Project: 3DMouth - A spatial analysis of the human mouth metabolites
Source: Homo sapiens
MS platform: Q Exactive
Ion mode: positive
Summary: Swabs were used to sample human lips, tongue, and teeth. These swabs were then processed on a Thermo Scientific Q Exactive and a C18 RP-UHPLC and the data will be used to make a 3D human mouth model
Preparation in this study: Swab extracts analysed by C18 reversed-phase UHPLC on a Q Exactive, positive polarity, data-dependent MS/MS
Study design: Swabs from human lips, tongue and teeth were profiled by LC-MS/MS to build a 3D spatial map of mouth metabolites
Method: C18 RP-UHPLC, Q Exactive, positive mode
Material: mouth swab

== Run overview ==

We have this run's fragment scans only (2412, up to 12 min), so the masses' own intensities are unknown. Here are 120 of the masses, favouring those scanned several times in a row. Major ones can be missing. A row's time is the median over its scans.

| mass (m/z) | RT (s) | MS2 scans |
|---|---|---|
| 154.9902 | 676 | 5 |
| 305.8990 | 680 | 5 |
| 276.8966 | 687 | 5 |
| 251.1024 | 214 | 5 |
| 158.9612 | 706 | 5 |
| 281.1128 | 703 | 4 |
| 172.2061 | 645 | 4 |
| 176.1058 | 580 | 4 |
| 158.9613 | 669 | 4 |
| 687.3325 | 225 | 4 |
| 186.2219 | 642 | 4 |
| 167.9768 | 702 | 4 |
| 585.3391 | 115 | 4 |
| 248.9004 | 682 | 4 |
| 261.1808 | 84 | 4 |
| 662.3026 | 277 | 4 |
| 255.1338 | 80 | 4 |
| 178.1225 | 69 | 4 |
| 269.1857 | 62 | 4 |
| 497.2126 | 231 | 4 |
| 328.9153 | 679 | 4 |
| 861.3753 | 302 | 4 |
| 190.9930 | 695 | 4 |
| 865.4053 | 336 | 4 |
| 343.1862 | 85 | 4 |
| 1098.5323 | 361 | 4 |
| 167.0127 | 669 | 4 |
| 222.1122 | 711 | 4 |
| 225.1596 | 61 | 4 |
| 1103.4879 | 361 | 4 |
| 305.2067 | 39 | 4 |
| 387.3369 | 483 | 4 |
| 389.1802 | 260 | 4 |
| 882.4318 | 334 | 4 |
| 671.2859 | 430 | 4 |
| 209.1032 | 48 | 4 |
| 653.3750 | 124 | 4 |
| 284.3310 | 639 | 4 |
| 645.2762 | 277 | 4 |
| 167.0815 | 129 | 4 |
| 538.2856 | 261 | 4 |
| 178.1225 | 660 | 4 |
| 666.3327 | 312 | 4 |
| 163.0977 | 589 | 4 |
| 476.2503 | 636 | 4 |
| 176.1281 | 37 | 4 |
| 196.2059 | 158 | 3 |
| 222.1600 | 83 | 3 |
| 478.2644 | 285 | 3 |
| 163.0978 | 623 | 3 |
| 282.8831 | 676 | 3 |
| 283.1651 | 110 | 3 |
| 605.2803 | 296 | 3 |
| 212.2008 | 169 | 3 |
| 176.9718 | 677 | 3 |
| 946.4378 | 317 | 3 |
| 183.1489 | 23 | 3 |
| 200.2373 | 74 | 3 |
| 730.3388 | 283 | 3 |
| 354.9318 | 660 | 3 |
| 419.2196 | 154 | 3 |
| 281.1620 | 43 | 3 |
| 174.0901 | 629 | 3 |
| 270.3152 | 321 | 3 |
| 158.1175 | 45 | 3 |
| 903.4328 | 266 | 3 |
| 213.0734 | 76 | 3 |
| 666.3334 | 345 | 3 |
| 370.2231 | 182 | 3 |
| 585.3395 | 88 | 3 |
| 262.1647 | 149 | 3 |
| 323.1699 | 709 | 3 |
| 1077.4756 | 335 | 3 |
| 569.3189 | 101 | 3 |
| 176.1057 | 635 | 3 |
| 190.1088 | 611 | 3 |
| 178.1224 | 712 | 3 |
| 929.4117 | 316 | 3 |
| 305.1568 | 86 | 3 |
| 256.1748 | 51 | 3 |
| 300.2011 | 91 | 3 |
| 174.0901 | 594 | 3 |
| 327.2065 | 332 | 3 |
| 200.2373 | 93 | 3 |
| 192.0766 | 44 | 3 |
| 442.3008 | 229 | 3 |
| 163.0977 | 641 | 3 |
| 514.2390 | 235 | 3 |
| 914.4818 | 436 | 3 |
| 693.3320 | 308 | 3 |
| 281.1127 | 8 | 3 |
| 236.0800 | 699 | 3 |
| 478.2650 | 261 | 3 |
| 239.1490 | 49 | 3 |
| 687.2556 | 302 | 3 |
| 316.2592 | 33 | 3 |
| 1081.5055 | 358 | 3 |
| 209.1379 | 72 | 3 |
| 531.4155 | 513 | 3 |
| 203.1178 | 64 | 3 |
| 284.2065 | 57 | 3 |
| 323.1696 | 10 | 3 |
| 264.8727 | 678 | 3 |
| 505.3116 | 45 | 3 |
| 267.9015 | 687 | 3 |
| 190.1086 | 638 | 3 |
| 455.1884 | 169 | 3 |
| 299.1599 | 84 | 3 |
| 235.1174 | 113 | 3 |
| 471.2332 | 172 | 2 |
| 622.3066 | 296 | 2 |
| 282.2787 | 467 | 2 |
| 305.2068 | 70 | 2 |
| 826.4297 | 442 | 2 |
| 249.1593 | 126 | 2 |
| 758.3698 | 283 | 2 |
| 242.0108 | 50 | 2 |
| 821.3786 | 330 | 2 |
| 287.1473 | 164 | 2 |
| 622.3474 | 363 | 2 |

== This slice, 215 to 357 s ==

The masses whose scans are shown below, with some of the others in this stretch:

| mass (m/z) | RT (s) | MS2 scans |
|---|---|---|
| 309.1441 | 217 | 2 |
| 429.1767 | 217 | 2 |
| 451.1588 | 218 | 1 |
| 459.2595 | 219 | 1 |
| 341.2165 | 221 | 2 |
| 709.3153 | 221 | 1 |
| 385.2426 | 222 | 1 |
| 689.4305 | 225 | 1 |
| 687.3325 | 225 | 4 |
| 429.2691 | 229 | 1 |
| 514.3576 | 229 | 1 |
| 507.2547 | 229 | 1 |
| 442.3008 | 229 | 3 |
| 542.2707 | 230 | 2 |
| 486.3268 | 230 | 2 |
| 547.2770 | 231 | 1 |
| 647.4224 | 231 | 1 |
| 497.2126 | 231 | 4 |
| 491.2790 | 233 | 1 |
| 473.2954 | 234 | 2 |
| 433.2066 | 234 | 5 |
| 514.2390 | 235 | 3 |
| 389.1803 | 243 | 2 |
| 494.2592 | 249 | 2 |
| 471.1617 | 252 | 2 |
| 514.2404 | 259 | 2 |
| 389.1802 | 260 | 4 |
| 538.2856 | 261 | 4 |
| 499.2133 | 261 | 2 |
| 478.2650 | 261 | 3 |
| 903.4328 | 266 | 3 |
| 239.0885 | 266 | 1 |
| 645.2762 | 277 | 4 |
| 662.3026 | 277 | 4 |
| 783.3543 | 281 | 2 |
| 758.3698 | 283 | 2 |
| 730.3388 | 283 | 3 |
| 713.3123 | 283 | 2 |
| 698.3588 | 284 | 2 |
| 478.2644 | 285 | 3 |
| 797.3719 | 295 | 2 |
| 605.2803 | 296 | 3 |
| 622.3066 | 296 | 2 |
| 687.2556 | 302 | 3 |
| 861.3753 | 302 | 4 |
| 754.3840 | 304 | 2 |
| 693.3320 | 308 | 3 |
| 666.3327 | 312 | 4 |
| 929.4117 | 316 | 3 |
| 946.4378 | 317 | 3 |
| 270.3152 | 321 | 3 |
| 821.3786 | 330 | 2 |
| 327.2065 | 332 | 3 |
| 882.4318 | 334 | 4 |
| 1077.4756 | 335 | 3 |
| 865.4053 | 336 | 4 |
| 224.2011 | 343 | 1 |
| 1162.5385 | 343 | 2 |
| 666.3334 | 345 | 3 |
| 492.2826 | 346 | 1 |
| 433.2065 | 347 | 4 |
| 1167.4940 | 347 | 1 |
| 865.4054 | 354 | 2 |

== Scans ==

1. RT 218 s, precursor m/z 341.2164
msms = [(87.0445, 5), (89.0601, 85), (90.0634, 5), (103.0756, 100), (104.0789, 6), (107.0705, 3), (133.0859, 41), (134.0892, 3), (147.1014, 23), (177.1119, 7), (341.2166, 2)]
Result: Tentatively COCCOCCOCCOCCOCCOCCOCCO or a related isomer (C15H32O8, [M+H]+). Likely class: Organooxygen compounds.
Ranked candidates for C15H32O8 [M+H]+:
- COCCOCCOCCOCCOCCOCCOCCO: 0.50
- other: 0.50
Assigned peaks:
- 87.0445 C4H7O2+
- 89.0601 C4H9O2+
- 103.0756 C5H11O2+
- 133.0859 C6H13O3+
- 147.1014 C7H15O3+
- 177.1119 C8H17O4+
- 341.2166 C15H33O8+ precursor

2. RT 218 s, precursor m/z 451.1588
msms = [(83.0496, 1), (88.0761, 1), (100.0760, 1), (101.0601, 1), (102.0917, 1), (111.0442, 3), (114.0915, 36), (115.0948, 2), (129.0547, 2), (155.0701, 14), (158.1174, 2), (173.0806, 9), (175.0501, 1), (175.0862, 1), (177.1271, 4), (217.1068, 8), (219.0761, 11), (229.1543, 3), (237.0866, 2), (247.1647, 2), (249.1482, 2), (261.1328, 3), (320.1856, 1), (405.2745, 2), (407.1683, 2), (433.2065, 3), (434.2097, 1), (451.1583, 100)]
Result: Candidate ion formulas, none certain: C17H27N2O12+, score 0.20. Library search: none.

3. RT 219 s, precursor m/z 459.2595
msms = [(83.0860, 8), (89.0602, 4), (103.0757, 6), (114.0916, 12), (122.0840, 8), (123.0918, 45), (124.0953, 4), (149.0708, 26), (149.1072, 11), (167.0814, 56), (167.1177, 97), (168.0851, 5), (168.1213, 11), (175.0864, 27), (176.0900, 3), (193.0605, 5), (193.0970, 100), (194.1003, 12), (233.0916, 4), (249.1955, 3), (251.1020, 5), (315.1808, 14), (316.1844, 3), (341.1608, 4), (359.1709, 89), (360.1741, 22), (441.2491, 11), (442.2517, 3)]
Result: Mass differences fit H2O to 441.2491. Low-mass fragments fit 123.0918 C7H11N2+, 83.0860 C6H11+. Candidate ion formulas, none certain: C24H35N4O5+, score 0.08. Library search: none.

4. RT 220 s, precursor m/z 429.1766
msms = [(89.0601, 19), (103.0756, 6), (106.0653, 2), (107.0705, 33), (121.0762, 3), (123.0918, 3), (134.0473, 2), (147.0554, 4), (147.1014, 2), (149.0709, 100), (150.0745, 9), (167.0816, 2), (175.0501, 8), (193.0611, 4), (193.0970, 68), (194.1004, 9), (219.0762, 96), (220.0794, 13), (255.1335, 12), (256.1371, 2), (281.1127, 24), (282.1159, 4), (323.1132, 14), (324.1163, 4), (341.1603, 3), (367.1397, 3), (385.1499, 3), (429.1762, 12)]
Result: Best ion formula, uncertain: C21H25N4O6+.
Ranked candidates for C21H24N4O6 [M+H]+:
- Cc1ccc(NC(=O)Nc2ccc(C)c(NC(=O)OCCOCCO)c2)cc1N=C=O (in silico): 0.14
- other: 0.86
Assigned peaks:
- 103.0756 C5H11O2+
- 107.0705 C4H11O3+
- 149.0709 C8H9N2O+
- 175.0501 C9H7N2O2+
- 193.0970 C10H13N2O2+
- 219.0762 C11H11N2O3+
- 255.1335 C12H19N2O4+
- 281.1127 C13H17N2O5+
- 323.1132 C17H15N4O3+
- 429.1762 C21H25N4O6+ precursor

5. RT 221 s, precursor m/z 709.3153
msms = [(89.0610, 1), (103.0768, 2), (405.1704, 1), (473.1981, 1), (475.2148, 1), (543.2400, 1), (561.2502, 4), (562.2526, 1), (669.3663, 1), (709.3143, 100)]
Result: Best ion formula, uncertain: C32H50N2NaO14+. Another ion of the same compound would help confirm this.
Assigned peaks:
- 89.0610 C4H9O2+
- 103.0768 C5H11O2+
- 709.3143 C32H50N2NaO14+ precursor

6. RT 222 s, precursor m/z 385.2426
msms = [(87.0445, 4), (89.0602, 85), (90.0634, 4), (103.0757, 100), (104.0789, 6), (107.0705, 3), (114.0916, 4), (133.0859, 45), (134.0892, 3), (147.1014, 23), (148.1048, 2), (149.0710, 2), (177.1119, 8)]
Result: [M+H]+ of C17H36O9; best candidate, uncertain: COCCOCCOCCOCCOCCOCCOCCOCCO. Likely class: Organooxygen compounds.
Ranked candidates for C17H36O9 [M+H]+:
- COCCOCCOCCOCCOCCOCCOCCOCCO: 0.53
- other: 0.47
Assigned peaks:
- 87.0445 C4H7O2+
- 89.0602 C4H9O2+
- 103.0757 C5H11O2+
- 133.0859 C6H13O3+
- 147.1014 C7H15O3+
- 177.1119 C8H17O4+

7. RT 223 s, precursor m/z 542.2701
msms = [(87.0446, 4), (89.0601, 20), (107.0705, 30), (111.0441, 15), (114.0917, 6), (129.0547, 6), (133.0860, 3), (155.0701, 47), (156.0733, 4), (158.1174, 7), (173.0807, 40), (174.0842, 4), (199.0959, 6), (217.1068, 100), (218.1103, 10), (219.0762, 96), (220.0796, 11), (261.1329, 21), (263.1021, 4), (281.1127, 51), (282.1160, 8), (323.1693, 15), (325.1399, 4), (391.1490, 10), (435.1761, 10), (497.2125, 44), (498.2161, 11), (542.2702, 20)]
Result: Mass differences fit C2H7N to 497.2125. Low-mass fragments fit 107.0705 C4H11O3+, 89.0601 C4H9O2+. Possible markers: 89.0601 (polyethylene glycol unit). No formula scored well. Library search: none.

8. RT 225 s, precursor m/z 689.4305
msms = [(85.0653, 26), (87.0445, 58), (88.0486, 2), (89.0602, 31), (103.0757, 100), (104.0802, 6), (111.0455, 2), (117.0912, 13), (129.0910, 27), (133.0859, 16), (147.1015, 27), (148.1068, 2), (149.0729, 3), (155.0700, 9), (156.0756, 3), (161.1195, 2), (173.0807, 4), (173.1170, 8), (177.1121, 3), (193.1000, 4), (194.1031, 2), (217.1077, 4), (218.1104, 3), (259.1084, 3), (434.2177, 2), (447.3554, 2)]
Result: Best ion formula, uncertain: C32H65O15+.
Assigned peaks:
- 85.0653 C5H9O+
- 87.0445 C4H7O2+
- 89.0602 C4H9O2+
- 103.0757 C5H11O2+
- 117.0912 C6H13O2+
- 129.0910 C7H13O2+
- 133.0859 C6H13O3+
- 147.1015 C7H15O3+
- 173.1170 C9H17O3+
- 217.1077 C10H17O5+

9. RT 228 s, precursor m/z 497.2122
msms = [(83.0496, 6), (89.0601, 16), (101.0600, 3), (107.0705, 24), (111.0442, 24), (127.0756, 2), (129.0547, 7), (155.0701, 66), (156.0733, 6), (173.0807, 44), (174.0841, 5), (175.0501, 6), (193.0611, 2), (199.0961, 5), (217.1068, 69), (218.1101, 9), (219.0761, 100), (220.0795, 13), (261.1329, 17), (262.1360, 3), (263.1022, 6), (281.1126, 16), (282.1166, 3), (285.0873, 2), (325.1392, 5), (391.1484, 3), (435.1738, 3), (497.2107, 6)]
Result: Likely magnesium adduct ion: MgC17H37N4O9S+.

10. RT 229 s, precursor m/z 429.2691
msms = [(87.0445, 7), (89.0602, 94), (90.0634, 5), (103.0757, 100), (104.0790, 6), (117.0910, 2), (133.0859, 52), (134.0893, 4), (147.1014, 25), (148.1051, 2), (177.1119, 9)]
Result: [M+H]+ of C19H40O10, probably nonaethylene glycol monomethyl ether, COCCOCCOCCOCCOCCOCCOCCOCCOCCO. Likely class: Organooxygen compounds.
Ranked candidates for C19H40O10 [M+H]+:
- nonaethylene glycol monomethyl ether, COCCOCCOCCOCCOCCOCCOCCOCCOCCO: 0.76
- other: 0.24
Assigned peaks:
- 87.0445 C4H7O2+
- 89.0602 C4H9O2+
- 103.0757 C5H11O2+ (piece *CCOCCOC)
- 133.0859 C6H13O3+
- 147.1014 C7H15O3+ (piece *CCOCCOCCOC)
- 177.1119 C8H17O4+

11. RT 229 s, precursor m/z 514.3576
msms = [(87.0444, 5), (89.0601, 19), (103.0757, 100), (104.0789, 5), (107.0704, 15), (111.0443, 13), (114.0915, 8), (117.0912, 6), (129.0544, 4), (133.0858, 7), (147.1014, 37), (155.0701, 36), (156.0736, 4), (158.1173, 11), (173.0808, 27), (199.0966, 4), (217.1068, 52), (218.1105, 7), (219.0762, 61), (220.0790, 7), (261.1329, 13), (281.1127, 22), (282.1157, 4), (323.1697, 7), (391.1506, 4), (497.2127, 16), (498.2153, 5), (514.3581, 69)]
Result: Low-mass fragments fit 107.0704 C4H11O3+, 89.0601 C4H9O2+, 87.0444 C4H7O2+. Possible markers: 89.0601 (polyethylene glycol unit). No formula scored well. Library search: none.

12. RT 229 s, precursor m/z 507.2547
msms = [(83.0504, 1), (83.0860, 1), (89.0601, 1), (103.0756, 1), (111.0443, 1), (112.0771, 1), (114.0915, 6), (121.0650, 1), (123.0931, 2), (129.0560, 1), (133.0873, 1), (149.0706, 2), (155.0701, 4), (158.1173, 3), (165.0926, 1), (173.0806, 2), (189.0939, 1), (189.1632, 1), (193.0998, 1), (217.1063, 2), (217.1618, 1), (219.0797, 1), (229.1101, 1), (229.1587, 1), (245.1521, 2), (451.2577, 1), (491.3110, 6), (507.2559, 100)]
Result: Best ion formula, uncertain: C22H44KO10+. Another ion of the same compound would help confirm this.

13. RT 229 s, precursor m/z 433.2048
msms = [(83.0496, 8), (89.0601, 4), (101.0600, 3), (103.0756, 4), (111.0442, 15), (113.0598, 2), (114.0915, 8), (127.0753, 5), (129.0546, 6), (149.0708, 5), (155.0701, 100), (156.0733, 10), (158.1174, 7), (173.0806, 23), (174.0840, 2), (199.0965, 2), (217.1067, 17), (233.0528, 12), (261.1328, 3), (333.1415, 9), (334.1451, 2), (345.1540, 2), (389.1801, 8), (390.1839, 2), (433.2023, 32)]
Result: [M+H]+ of C20H32O10; best candidate, uncertain: 1,4,7,14,17,20-hexaoxacyclohexacosane-8,13,21,26-tetrone, O=C1CCCCC(=O)OCCOCCOC(=O)CCCCC(=O)OCCOCCO1. Likely class: Carboxylic acids and derivatives.
Ranked candidates for C20H32O10 [M+H]+:
- 1,4,7,14,17,20-hexaoxacyclohexacosane-8,13,21,26-tetrone, O=C1CCCCC(=O)OCCOCCOC(=O)CCCCC(=O)OCCOCCO1: 0.65
- other: 0.35
Assigned peaks:
- 83.0496 C5H7O+
- 89.0601 C4H9O2+
- 111.0442 C6H7O2+
- 127.0753 C7H11O2+
- 129.0546 C6H9O3+
- 173.0806 C8H13O4+
- 217.1067 C10H17O5+
- 389.1801 C18H29O9+ (C2H4O lost)

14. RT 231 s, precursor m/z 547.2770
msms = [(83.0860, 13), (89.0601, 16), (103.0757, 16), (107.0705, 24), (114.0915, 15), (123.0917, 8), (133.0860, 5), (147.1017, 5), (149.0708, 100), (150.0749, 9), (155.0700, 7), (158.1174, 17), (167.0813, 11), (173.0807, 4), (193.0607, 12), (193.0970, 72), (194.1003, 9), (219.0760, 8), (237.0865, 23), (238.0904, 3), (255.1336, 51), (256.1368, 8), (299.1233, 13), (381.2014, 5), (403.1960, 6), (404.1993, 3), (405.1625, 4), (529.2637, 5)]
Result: Low-mass fragments fit 123.0917 C7H11N2+, 107.0705 C4H11O3+, 89.0601 C4H9O2+, 83.0860 C6H11+. Possible markers: 89.0601 (polyethylene glycol unit). Candidate ion formulas, none certain: C27H39N4O8+, score 0.12. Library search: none.

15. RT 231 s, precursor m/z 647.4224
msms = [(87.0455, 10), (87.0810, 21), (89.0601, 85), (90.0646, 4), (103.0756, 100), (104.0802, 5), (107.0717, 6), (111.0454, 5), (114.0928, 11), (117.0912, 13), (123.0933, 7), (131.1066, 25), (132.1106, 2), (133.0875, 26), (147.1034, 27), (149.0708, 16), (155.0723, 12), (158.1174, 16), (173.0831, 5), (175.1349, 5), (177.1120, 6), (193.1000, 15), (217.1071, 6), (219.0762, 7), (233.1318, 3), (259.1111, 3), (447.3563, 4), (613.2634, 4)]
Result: Best ion formula, uncertain: C30H63O14+.
Ranked candidates for C30H62O14 [M+H]+:
- CCCOCCOCCOCCOCCOCCOCCOCCOCCOCCOCCOCCOCCOCCOC: 0.08
- COCCOCCOCCOCCOCCOCCOCCOCCOCCOCCOCCOCCOCCOC(C)C (in silico): 0.04
- other: 0.88
Assigned peaks:
- 87.0455 C4H7O2+
- 87.0810 C5H11O+
- 89.0601 C4H9O2+
- 103.0756 C5H11O2+
- 107.0717 C4H11O3+
- 111.0454 C6H7O2+
- 117.0912 C6H13O2+
- 131.1066 C7H15O2+
- 133.0875 C6H13O3+
- 147.1034 C7H15O3+
- 175.1349 C9H19O3+
- 177.1120 C8H17O4+
- 217.1071 C10H17O5+

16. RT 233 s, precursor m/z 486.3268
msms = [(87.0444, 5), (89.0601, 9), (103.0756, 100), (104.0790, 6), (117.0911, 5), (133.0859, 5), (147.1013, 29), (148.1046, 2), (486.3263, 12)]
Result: [M+NH4]+ of C22H44O10; best candidate, uncertain: C=CCOCCOCCOCCOCCOCCOCCOCCOCCOCCOC. Likely class: Organooxygen compounds.
Ranked candidates for C22H44O10 [M+NH4]+:
- C=CCOCCOCCOCCOCCOCCOCCOCCOCCOCCOC: 0.59
- other: 0.41
Assigned peaks:
- 87.0444 C4H7O2+
- 89.0601 C4H9O2+
- 103.0756 C5H11O2+
- 117.0911 C6H13O2+
- 133.0859 C6H13O3+
- 147.1013 C7H15O3+
- 486.3263 C22H48NO10+ precursor

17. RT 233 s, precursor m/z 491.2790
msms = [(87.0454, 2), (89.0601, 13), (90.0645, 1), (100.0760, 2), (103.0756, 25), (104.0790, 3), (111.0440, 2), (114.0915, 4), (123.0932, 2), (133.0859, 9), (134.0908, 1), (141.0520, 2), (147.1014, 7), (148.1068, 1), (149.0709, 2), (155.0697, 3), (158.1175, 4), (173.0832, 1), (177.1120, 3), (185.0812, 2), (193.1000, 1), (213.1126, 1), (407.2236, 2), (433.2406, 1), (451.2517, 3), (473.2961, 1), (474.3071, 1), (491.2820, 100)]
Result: Appears at about the same time as scan 16, and the two masses fit one molecule, C22H44O10, as [M+NH4]+ there and [M+Na]+ here. Going by this scan only: Low-mass fragments fit 123.0932 C7H11N2+, 89.0601 C4H9O2+, 87.0454 C4H7O2+. Possible markers: 89.0601 (polyethylene glycol unit). No formula scored well. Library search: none.

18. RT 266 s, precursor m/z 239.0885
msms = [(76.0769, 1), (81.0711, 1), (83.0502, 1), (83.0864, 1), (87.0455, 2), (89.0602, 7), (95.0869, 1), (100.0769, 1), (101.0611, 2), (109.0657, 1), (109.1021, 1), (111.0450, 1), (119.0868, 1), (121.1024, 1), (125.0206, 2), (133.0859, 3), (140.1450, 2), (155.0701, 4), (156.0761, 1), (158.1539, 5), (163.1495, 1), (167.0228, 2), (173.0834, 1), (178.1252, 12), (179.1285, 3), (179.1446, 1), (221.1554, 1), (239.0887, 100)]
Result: C10H16NaO5+; most likely C10H16O5 as [M+Na]+. No structure assigned.

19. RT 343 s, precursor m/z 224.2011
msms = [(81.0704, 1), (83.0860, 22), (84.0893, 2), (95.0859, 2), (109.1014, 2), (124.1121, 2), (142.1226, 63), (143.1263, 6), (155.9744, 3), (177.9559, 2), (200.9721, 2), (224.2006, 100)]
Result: C14H26NO+; most likely C14H25NO as [M+H]+. No structure assigned.
Assigned peaks:
- 83.0860 C6H11+
- 142.1226 C8H16NO+ (C6H10 lost)
- 224.2006 C14H26NO+ precursor

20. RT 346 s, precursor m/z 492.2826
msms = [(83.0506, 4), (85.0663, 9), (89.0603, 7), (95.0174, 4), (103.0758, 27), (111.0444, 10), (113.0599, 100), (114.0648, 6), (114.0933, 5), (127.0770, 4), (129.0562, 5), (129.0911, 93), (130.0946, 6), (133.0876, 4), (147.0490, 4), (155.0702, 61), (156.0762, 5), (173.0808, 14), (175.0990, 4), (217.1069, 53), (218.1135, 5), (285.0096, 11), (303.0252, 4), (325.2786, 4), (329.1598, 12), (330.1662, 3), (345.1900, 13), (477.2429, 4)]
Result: Low-mass fragments fit 89.0603 C4H9O2+, 85.0663 C5H9O+. Candidate ion formulas, none certain: C27H42NO5S+, score 0.11. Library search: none.

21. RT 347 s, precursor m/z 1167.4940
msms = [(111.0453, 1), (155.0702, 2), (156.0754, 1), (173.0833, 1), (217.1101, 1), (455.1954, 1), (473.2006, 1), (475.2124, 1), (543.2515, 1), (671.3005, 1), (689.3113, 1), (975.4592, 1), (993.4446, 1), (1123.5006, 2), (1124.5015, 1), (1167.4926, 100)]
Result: Mass differences fit CO2 to 1123.5006. Low-mass fragments fit 111.0453 C6H7O2+. No formula scored well. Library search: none.

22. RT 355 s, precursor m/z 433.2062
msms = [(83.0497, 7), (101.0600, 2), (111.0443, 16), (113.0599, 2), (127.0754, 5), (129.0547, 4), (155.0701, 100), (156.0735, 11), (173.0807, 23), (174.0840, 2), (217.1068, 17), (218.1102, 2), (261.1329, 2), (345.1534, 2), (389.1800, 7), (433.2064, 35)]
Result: [M+H]+ of C20H32O10; best candidate, uncertain: 1,4,7,14,17,20-hexaoxacyclohexacosane-8,13,21,26-tetrone, O=C1CCCCC(=O)OCCOCCOC(=O)CCCCC(=O)OCCOCCO1. Likely class: Carboxylic acids and derivatives.
Ranked candidates for C20H32O10 [M+H]+:
- 1,4,7,14,17,20-hexaoxacyclohexacosane-8,13,21,26-tetrone, O=C1CCCCC(=O)OCCOCCOC(=O)CCCCC(=O)OCCOCCO1: 0.67
- other: 0.33
Assigned peaks:
- 83.0497 C5H7O+
- 111.0443 C6H7O2+
- 127.0754 C7H11O2+
- 129.0547 C6H9O3+
- 173.0807 C8H13O4+
- 217.1068 C10H17O5+
- 389.1800 C18H29O9+ (C2H4O lost)
- 433.2064 C20H33O10+ precursor

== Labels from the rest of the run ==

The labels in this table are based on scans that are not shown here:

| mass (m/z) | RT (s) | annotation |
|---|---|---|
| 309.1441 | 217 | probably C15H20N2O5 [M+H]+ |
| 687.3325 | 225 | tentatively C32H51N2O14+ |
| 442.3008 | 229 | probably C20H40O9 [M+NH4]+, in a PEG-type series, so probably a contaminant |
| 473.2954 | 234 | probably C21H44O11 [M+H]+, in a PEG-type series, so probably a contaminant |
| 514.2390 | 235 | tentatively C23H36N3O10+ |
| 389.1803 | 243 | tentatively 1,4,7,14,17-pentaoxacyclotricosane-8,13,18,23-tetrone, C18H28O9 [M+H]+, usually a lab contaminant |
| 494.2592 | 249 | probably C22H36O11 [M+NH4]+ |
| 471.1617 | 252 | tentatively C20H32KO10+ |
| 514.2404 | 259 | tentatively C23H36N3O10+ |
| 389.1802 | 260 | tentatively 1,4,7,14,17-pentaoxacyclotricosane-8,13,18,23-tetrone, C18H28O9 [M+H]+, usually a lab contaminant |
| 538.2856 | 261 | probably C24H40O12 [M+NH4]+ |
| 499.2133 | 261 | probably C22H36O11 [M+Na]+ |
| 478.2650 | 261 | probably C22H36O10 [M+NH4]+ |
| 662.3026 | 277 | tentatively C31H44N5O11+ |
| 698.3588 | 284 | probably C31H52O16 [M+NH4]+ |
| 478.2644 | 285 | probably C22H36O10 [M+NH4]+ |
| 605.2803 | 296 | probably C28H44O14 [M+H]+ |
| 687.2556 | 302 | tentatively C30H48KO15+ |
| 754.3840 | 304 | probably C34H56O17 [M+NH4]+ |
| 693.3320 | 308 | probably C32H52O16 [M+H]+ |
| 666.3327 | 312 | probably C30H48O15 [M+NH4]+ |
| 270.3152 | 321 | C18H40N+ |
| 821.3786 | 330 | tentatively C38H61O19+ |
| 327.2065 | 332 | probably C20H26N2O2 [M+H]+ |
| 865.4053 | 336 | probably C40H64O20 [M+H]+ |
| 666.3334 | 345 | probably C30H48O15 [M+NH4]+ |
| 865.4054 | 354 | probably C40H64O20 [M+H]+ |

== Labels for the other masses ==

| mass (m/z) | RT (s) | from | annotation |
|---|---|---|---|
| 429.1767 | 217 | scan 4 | tentatively C21H25N4O6+ |
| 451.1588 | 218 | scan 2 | unassigned |
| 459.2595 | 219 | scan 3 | unassigned |
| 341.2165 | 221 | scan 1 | tentatively COCCOCCOCCOCCOCCOCCOCCO or an isomer, C15H32O8 [M+H]+, usually a lab contaminant |
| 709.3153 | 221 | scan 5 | tentatively C32H50N2NaO14+ |
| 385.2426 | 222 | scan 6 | tentatively COCCOCCOCCOCCOCCOCCOCCOCCO, C17H36O9 [M+H]+, usually a lab contaminant |
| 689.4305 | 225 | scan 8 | tentatively C32H65O15+, in a PEG-type series, so probably a contaminant |
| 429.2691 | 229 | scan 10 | likely nonaethylene glycol monomethyl ether, C19H40O10 [M+H]+, usually a lab contaminant |
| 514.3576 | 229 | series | likely an ethoxylated polymer, one of a series with steps of C2H4O |
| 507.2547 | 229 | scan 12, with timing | probably [M+K]+ of the molecule that gives 486.3268 (tentatively C=CCOCCOCCOCCOCCOCCOCCOCCOCCOCCOC), usually a lab contaminant |
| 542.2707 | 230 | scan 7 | unassigned |
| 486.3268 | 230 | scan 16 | tentatively C=CCOCCOCCOCCOCCOCCOCCOCCOCCOCCOC, C22H44O10 [M+NH4]+, usually a lab contaminant |
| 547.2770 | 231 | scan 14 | unassigned |
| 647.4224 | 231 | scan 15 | tentatively C30H63O14+ |
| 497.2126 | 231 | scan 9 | probably a magnesium adduct ion |
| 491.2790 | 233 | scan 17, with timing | probably [M+Na]+ of the molecule that gives 486.3268 (tentatively C=CCOCCOCCOCCOCCOCCOCCOCCOCCOCCOC), usually a lab contaminant |
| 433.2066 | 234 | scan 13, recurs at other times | tentatively 1,4,7,14,17,20-hexaoxacyclohexacosane-8,13,21,26-tetrone, C20H32O10 [M+H]+, usually a lab contaminant (perhaps background, or a peak's tail) |
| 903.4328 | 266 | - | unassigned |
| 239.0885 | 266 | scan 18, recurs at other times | probably C10H16O5 [M+Na]+ (perhaps background, or a peak's tail) |
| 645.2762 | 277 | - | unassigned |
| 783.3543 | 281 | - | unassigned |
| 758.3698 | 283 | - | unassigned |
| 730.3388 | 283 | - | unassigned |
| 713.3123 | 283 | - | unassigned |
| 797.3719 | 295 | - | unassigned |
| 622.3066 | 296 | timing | probably [M+NH4]+ of the molecule that gives 605.2803 (C28H44O14) |
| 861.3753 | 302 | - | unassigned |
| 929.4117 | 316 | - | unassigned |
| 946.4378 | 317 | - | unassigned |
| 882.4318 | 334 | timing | probably [M+NH4]+ of the molecule that gives 865.4053 (C40H64O20) |
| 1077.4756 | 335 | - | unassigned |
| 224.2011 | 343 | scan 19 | probably C14H25NO [M+H]+ |
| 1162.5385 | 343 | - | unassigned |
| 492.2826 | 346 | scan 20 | unassigned |
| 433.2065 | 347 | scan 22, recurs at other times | tentatively 1,4,7,14,17,20-hexaoxacyclohexacosane-8,13,21,26-tetrone, C20H32O10 [M+H]+, usually a lab contaminant (perhaps background, or a peak's tail) |
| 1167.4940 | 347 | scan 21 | unassigned |

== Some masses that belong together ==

- At 230 s, 3 masses probably come from one molecule, tentatively C=CCOCCOCCOCCOCCOCCOCCOCCOCCOCCOC (C22H44O10), usually a lab contaminant: 486.3268 [M+NH4]+, 491.2790 [M+Na]+ and 507.2547 [M+K]+.
- At 296 s, 2 masses probably come from one molecule, C28H44O14: 605.2803 [M+H]+ and 622.3066 [M+NH4]+.
- At 336 s, 2 masses probably come from one molecule, C40H64O20: 865.4053 [M+H]+ and 882.4318 [M+NH4]+.